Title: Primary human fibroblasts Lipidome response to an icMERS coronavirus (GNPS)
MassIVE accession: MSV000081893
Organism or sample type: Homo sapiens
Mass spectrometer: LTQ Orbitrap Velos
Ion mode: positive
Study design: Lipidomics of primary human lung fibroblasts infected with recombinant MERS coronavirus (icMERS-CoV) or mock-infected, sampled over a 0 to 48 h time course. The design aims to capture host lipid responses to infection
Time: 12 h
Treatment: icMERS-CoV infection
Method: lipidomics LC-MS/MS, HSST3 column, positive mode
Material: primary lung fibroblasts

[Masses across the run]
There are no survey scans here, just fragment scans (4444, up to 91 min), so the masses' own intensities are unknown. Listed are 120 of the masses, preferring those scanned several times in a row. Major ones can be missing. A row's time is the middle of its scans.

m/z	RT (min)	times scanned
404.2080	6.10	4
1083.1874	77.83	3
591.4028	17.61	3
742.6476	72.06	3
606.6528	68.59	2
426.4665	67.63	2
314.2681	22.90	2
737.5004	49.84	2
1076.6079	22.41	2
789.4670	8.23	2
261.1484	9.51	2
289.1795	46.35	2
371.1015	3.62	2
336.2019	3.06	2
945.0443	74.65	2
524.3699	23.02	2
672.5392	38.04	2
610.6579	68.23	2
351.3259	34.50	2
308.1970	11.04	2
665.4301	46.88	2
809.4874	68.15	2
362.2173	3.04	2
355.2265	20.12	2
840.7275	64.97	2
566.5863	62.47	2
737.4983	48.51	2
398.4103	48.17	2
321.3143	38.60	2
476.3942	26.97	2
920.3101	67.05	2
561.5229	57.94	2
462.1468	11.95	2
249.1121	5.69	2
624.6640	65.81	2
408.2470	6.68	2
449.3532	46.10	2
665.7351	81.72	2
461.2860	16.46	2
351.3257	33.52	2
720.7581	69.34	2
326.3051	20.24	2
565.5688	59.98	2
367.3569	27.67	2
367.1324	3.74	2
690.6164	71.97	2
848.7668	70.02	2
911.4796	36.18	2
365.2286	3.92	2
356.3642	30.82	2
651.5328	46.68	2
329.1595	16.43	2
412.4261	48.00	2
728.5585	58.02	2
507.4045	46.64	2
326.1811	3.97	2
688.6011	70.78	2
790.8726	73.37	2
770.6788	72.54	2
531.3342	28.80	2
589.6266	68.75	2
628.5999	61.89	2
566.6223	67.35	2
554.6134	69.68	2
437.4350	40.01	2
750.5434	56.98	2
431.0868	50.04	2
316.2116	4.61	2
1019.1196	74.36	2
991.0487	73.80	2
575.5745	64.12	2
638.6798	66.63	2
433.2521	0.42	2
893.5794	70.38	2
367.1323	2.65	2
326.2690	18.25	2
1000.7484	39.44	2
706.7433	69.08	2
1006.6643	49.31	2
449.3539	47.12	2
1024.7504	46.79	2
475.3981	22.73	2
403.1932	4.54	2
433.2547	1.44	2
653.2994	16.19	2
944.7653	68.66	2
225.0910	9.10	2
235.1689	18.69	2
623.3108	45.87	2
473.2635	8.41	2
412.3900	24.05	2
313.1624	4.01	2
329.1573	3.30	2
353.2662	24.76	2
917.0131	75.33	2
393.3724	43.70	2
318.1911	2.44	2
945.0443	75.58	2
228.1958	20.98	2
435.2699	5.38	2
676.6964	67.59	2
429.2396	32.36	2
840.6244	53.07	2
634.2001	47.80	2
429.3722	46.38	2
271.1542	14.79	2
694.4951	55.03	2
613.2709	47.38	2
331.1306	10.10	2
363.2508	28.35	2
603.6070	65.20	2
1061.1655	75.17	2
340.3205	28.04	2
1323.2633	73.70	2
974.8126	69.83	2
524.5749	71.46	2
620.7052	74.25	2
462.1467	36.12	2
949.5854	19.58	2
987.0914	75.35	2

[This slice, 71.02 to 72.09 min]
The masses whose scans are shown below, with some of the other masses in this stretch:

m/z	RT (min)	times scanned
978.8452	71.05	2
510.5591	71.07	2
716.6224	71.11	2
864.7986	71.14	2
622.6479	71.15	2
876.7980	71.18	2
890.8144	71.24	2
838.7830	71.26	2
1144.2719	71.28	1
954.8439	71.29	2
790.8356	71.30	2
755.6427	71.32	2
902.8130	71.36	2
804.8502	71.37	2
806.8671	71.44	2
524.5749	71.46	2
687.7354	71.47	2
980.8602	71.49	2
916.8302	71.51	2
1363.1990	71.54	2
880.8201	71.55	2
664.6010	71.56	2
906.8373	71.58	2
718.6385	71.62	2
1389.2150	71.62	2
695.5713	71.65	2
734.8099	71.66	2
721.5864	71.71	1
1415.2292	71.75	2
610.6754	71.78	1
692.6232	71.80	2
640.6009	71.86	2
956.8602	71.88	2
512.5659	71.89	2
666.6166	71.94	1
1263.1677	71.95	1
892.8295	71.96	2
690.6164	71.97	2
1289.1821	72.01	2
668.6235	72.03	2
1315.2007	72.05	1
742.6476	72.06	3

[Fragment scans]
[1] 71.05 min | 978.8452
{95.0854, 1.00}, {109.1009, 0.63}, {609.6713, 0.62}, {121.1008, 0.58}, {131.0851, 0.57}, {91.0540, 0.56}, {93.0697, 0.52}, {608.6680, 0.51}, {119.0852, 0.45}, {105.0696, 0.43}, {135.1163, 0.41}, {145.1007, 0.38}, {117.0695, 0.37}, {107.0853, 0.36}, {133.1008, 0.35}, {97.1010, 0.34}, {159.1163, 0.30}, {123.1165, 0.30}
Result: Best ion formula, uncertain: C63H112NO6+. Likely class: Glycerolipids.
Fragment ions: m/z 91.0540 C7H7+; m/z 93.0697 C7H9+; m/z 95.0854 C7H11+; m/z 97.1010 C7H13+; m/z 105.0696 C8H9+; m/z 107.0853 C8H11+; m/z 109.1009 C8H13+; m/z 117.0695 C9H9+; m/z 119.0852 C9H11+; m/z 121.1008 C9H13+; m/z 123.1165 C9H15+; m/z 131.0851 C10H11+; m/z 133.1008 C10H13+; m/z 135.1163 C10H15+; m/z 145.1007 C11H13+; m/z 159.1163 C12H15+; m/z 608.6680 C41H86NO+

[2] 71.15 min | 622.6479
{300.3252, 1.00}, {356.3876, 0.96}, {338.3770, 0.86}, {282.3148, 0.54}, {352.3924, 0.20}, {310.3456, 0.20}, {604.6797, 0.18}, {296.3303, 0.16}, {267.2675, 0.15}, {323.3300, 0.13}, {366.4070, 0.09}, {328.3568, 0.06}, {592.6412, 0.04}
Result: The ion is C41H84NO2+.
Fragment ions: m/z 267.2675 C18H35O+; m/z 282.3148 C19H40N+; m/z 296.3303 C20H42N+; m/z 300.3252 C19H42NO+; m/z 310.3456 C21H44N+; m/z 323.3300 C22H43O+; m/z 328.3568 C21H46NO+; m/z 338.3770 C23H48N+; m/z 352.3924 C24H50N+; m/z 356.3876 C23H50NO+; m/z 366.4070 C25H52N+; m/z 592.6412 C40H82NO+ (CH2O lost)

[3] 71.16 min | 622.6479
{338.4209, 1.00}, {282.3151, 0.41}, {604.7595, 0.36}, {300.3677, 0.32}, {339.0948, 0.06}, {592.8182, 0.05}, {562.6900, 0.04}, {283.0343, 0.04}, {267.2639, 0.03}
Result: The ion is C41H84NO2+. A better scan would help confirm this.

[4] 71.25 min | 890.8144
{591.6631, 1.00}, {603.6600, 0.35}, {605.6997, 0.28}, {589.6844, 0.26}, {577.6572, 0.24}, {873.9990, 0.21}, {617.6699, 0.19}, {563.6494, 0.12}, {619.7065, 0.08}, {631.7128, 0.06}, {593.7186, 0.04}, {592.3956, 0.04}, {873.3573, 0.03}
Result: Best ion formula, uncertain: C56H108NO6+. A better scan would help confirm this.

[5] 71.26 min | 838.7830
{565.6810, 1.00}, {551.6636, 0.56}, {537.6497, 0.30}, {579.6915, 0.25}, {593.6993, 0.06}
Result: Best ion formula, uncertain: C52H104NO6+.

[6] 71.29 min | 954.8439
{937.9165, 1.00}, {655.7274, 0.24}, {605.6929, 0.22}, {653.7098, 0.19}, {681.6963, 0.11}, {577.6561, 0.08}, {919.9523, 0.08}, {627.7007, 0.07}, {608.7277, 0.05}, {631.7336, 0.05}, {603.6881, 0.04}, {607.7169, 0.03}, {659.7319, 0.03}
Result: Best ion formula, uncertain: C61H112NO6+. Much of the strong signal is not assigned to this ion.

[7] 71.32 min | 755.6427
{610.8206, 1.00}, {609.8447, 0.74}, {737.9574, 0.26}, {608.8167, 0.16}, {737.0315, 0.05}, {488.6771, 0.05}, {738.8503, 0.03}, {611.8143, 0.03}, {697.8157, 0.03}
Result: Best ion formula, uncertain: C51H83N2O2+. This ion alone may not settle the call. Much of the strong signal is not assigned to this ion.

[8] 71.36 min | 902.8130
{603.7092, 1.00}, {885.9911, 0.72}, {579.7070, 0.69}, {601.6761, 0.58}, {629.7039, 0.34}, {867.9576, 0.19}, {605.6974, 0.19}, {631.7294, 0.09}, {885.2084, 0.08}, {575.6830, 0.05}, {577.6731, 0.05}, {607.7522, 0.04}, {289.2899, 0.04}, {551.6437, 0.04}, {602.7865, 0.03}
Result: Best ion formula, uncertain: C57H108NO6+.

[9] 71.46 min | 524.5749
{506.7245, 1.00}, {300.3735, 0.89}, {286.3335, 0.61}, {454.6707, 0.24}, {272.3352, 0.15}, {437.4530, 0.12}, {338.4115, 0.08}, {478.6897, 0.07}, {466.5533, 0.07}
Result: The ion is C35H74NO+. A better scan would help confirm this.

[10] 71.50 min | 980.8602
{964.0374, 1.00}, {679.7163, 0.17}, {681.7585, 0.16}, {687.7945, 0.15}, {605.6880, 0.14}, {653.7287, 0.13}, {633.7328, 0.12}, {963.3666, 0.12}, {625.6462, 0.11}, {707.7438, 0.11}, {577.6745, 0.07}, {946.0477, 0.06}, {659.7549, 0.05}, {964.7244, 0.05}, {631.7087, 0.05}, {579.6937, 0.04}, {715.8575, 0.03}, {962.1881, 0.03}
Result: Best ion formula, uncertain: C63H114NO6+.

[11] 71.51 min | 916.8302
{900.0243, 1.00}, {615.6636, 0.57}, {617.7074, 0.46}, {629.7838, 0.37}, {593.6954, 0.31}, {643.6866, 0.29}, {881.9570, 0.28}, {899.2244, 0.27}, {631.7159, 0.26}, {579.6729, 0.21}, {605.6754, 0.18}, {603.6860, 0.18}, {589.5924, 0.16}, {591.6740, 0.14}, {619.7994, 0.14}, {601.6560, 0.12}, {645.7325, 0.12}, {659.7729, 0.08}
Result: Best ion formula, uncertain: C58H110NO6+.

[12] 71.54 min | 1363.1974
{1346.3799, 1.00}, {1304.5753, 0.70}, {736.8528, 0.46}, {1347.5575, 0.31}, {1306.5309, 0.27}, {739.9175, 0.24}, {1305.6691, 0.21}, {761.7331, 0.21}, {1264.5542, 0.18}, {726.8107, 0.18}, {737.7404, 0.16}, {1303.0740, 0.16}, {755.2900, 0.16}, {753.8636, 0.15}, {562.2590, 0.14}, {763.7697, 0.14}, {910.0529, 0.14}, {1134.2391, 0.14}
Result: Best ion formula, uncertain: C94H156NO4+. This ion alone may not settle the call. Much of the strong signal is not assigned to this ion.

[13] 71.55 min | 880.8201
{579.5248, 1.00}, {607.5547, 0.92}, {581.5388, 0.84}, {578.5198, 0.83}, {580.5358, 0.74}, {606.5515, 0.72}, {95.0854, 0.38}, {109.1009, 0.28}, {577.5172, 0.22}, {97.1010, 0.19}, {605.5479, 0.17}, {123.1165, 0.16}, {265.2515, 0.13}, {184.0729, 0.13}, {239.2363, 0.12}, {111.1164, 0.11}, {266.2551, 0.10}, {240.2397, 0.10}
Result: Fragments with one fitting formula: 123.1165 C9H15+, 111.1164 C8H15+, 109.1009 C8H13+, 97.1010 C7H13+, 95.0854 C7H11+.

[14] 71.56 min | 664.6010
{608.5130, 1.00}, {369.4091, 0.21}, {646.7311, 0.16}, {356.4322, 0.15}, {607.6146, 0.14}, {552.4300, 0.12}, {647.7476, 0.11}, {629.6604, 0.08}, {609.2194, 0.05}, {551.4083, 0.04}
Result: Likely inorganic or metal-containing ion. A better scan would help confirm this.

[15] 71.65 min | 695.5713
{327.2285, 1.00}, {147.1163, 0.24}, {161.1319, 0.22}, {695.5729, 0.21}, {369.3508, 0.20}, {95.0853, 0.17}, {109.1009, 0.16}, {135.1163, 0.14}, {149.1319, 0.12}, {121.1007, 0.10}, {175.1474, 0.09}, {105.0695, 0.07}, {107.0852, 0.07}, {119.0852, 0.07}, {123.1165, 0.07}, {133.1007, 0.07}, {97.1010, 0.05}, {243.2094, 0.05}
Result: Probably CE 20:4, C47H76O2, as [M+Na]+.
Fragment ions: m/z 95.0853 C7H11+; m/z 97.1010 C7H13+; m/z 105.0695 C8H9+; m/z 107.0852 C8H11+; m/z 109.1009 C8H13+; m/z 119.0852 C9H11+; m/z 121.1007 C9H13+; m/z 123.1165 C9H15+; m/z 133.1007 C10H13+; m/z 135.1163 C10H15+; m/z 147.1163 C11H15+; m/z 149.1319 C11H17+; m/z 161.1319 C12H17+; m/z 175.1474 C13H19+; m/z 327.2285 C20H32NaO2+; m/z 695.5729 C47H76NaO2+ precursor

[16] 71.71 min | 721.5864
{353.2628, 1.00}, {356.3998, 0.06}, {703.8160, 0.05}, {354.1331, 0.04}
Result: The ion is C49H78NaO2+. A better scan would help confirm this. Much of the strong signal is not assigned to this ion.

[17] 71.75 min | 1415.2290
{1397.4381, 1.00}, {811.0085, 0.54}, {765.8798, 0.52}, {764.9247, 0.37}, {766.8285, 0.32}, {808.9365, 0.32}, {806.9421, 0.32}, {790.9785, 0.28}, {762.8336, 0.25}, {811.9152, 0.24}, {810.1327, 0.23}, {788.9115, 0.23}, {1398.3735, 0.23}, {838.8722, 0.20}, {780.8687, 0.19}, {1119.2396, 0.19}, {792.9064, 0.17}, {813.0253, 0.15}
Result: Best ion formula, uncertain: C98H160NO4+. This ion alone may not settle the call. Much of the strong signal is not assigned to this ion.

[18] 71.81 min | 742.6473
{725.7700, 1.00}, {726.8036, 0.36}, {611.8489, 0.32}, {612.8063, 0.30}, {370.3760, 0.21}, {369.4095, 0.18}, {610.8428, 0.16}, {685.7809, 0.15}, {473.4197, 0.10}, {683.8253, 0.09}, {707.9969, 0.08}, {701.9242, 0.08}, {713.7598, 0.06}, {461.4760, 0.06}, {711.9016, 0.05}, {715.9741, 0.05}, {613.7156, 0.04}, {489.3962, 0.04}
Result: Best ion formula, uncertain: C51H84NO2+. A better scan would help confirm this.

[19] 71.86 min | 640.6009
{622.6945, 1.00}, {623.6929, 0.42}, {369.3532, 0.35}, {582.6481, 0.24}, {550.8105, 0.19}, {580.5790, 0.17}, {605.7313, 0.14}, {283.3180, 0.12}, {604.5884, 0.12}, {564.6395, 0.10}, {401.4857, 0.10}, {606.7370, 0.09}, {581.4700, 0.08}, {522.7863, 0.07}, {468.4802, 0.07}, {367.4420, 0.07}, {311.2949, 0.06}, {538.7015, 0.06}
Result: Best ion formula, uncertain: C43H78NO2+.

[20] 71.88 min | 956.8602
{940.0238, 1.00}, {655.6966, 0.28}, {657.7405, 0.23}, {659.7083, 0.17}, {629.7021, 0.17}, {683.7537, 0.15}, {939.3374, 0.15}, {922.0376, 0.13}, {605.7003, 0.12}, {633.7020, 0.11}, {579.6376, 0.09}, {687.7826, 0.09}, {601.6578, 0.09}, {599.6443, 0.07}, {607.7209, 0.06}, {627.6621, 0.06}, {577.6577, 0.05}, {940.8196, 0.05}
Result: Best ion formula, uncertain: C61H114NO6+. Much of the strong signal is not assigned to this ion.

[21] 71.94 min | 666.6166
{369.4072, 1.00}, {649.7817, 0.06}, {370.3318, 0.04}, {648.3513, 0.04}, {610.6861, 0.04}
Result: Lipid CE 18:2 (C45H76O2, [M+NH4]+); chains and positions are not fixed. A better scan would help confirm this.
Fragment ions: m/z 369.4072 C25H53O+

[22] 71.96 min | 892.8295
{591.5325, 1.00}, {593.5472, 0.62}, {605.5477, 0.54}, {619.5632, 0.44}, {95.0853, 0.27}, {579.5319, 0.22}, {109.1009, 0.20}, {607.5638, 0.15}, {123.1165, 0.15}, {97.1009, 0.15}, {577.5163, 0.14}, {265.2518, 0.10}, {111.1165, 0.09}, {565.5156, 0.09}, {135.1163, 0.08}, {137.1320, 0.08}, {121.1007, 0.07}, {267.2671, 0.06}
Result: Lipid: TG 53:1 (C56H106O6, [M+NH4]+).
Fragment ions: m/z 95.0853 C7H11+; m/z 97.1009 C7H13+; m/z 109.1009 C8H13+; m/z 111.1165 C8H15+; m/z 121.1007 C9H13+; m/z 123.1165 C9H15+; m/z 135.1163 C10H15+; m/z 137.1320 C10H17+; m/z 265.2518 C18H33O+; m/z 267.2671 C18H35O+; m/z 565.5156 C36H69O4+; m/z 577.5163 C37H69O4+; m/z 579.5319 C37H71O4+; m/z 591.5325 C38H71O4+; m/z 593.5472 C38H73O4+; m/z 605.5477 C39H73O4+; m/z 607.5638 C39H75O4+; m/z 619.5632 C40H75O4+

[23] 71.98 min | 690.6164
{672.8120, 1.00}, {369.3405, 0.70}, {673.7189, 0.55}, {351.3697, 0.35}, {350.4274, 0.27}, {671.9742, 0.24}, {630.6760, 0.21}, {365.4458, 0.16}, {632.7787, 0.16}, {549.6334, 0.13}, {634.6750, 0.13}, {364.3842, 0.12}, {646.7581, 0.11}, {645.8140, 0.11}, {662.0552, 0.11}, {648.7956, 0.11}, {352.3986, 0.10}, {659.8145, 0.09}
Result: Best ion formula, uncertain: C47H80NO2+. A better scan would help confirm this.

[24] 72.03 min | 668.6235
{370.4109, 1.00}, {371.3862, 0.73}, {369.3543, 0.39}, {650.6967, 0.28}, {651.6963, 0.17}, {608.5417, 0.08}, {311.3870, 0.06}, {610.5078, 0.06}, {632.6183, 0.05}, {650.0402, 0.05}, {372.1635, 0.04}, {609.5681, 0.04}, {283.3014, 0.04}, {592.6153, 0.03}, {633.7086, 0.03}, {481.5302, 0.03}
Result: Best ion formula, uncertain: C45H80NO2+. What was isolated is the M+2 isotope of that ion.

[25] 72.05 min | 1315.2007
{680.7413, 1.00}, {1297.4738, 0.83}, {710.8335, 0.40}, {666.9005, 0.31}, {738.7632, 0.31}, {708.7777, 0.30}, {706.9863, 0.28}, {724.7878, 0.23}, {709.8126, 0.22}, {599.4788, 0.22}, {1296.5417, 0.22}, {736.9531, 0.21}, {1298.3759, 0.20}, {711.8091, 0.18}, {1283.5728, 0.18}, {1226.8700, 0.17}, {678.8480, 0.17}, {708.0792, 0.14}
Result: The ion is C90H156NO4+. This ion alone may not settle the call. Much of the strong signal is not assigned to this ion.

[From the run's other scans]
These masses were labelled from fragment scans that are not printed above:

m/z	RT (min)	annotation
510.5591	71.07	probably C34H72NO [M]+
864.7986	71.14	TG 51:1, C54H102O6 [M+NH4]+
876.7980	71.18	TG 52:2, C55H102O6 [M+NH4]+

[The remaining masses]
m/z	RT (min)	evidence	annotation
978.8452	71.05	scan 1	tentatively C63H112NO6+
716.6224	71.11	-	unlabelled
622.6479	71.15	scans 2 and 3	C41H84NO2+
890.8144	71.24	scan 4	tentatively C56H108NO6+
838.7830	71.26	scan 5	tentatively C52H104NO6+
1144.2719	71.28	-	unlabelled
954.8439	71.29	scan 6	tentatively C61H112NO6+ (the spectrum may be mixed)
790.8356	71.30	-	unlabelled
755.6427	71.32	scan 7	tentatively C51H83N2O2+ (the spectrum may be mixed)
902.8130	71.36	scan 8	tentatively C57H108NO6+
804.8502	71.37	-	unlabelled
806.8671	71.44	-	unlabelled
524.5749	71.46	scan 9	probably C35H74NO+
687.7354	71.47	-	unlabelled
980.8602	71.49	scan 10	tentatively C63H114NO6+
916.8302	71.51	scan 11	tentatively C58H110NO6+
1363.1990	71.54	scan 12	tentatively C94H156NO4+ (the spectrum may be mixed)
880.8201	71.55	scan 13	unlabelled
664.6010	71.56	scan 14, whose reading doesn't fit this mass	unlabelled
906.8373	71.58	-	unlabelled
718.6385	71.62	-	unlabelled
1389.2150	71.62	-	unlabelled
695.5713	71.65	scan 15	likely CE 20:4, C47H76O2 [M+Na]+
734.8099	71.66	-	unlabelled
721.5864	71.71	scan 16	probably C49H78NaO2+ (the spectrum may be mixed)
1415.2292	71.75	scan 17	tentatively C98H160NO4+ (the spectrum may be mixed)
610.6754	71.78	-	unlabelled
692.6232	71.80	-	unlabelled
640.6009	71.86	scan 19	tentatively C43H78NO2+
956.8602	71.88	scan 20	tentatively C61H114NO6+ (the spectrum may be mixed)
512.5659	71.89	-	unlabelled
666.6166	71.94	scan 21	likely CE 18:2, C45H76O2 [M+NH4]+
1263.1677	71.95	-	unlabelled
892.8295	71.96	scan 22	TG 53:1, C56H106O6 [M+NH4]+
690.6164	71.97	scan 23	tentatively C47H80NO2+
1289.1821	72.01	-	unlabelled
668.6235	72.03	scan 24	perhaps an isotope peak of C45H80NO2+
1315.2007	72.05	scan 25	probably C90H156NO4+ (the spectrum may be mixed)
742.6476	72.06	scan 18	tentatively C51H84NO2+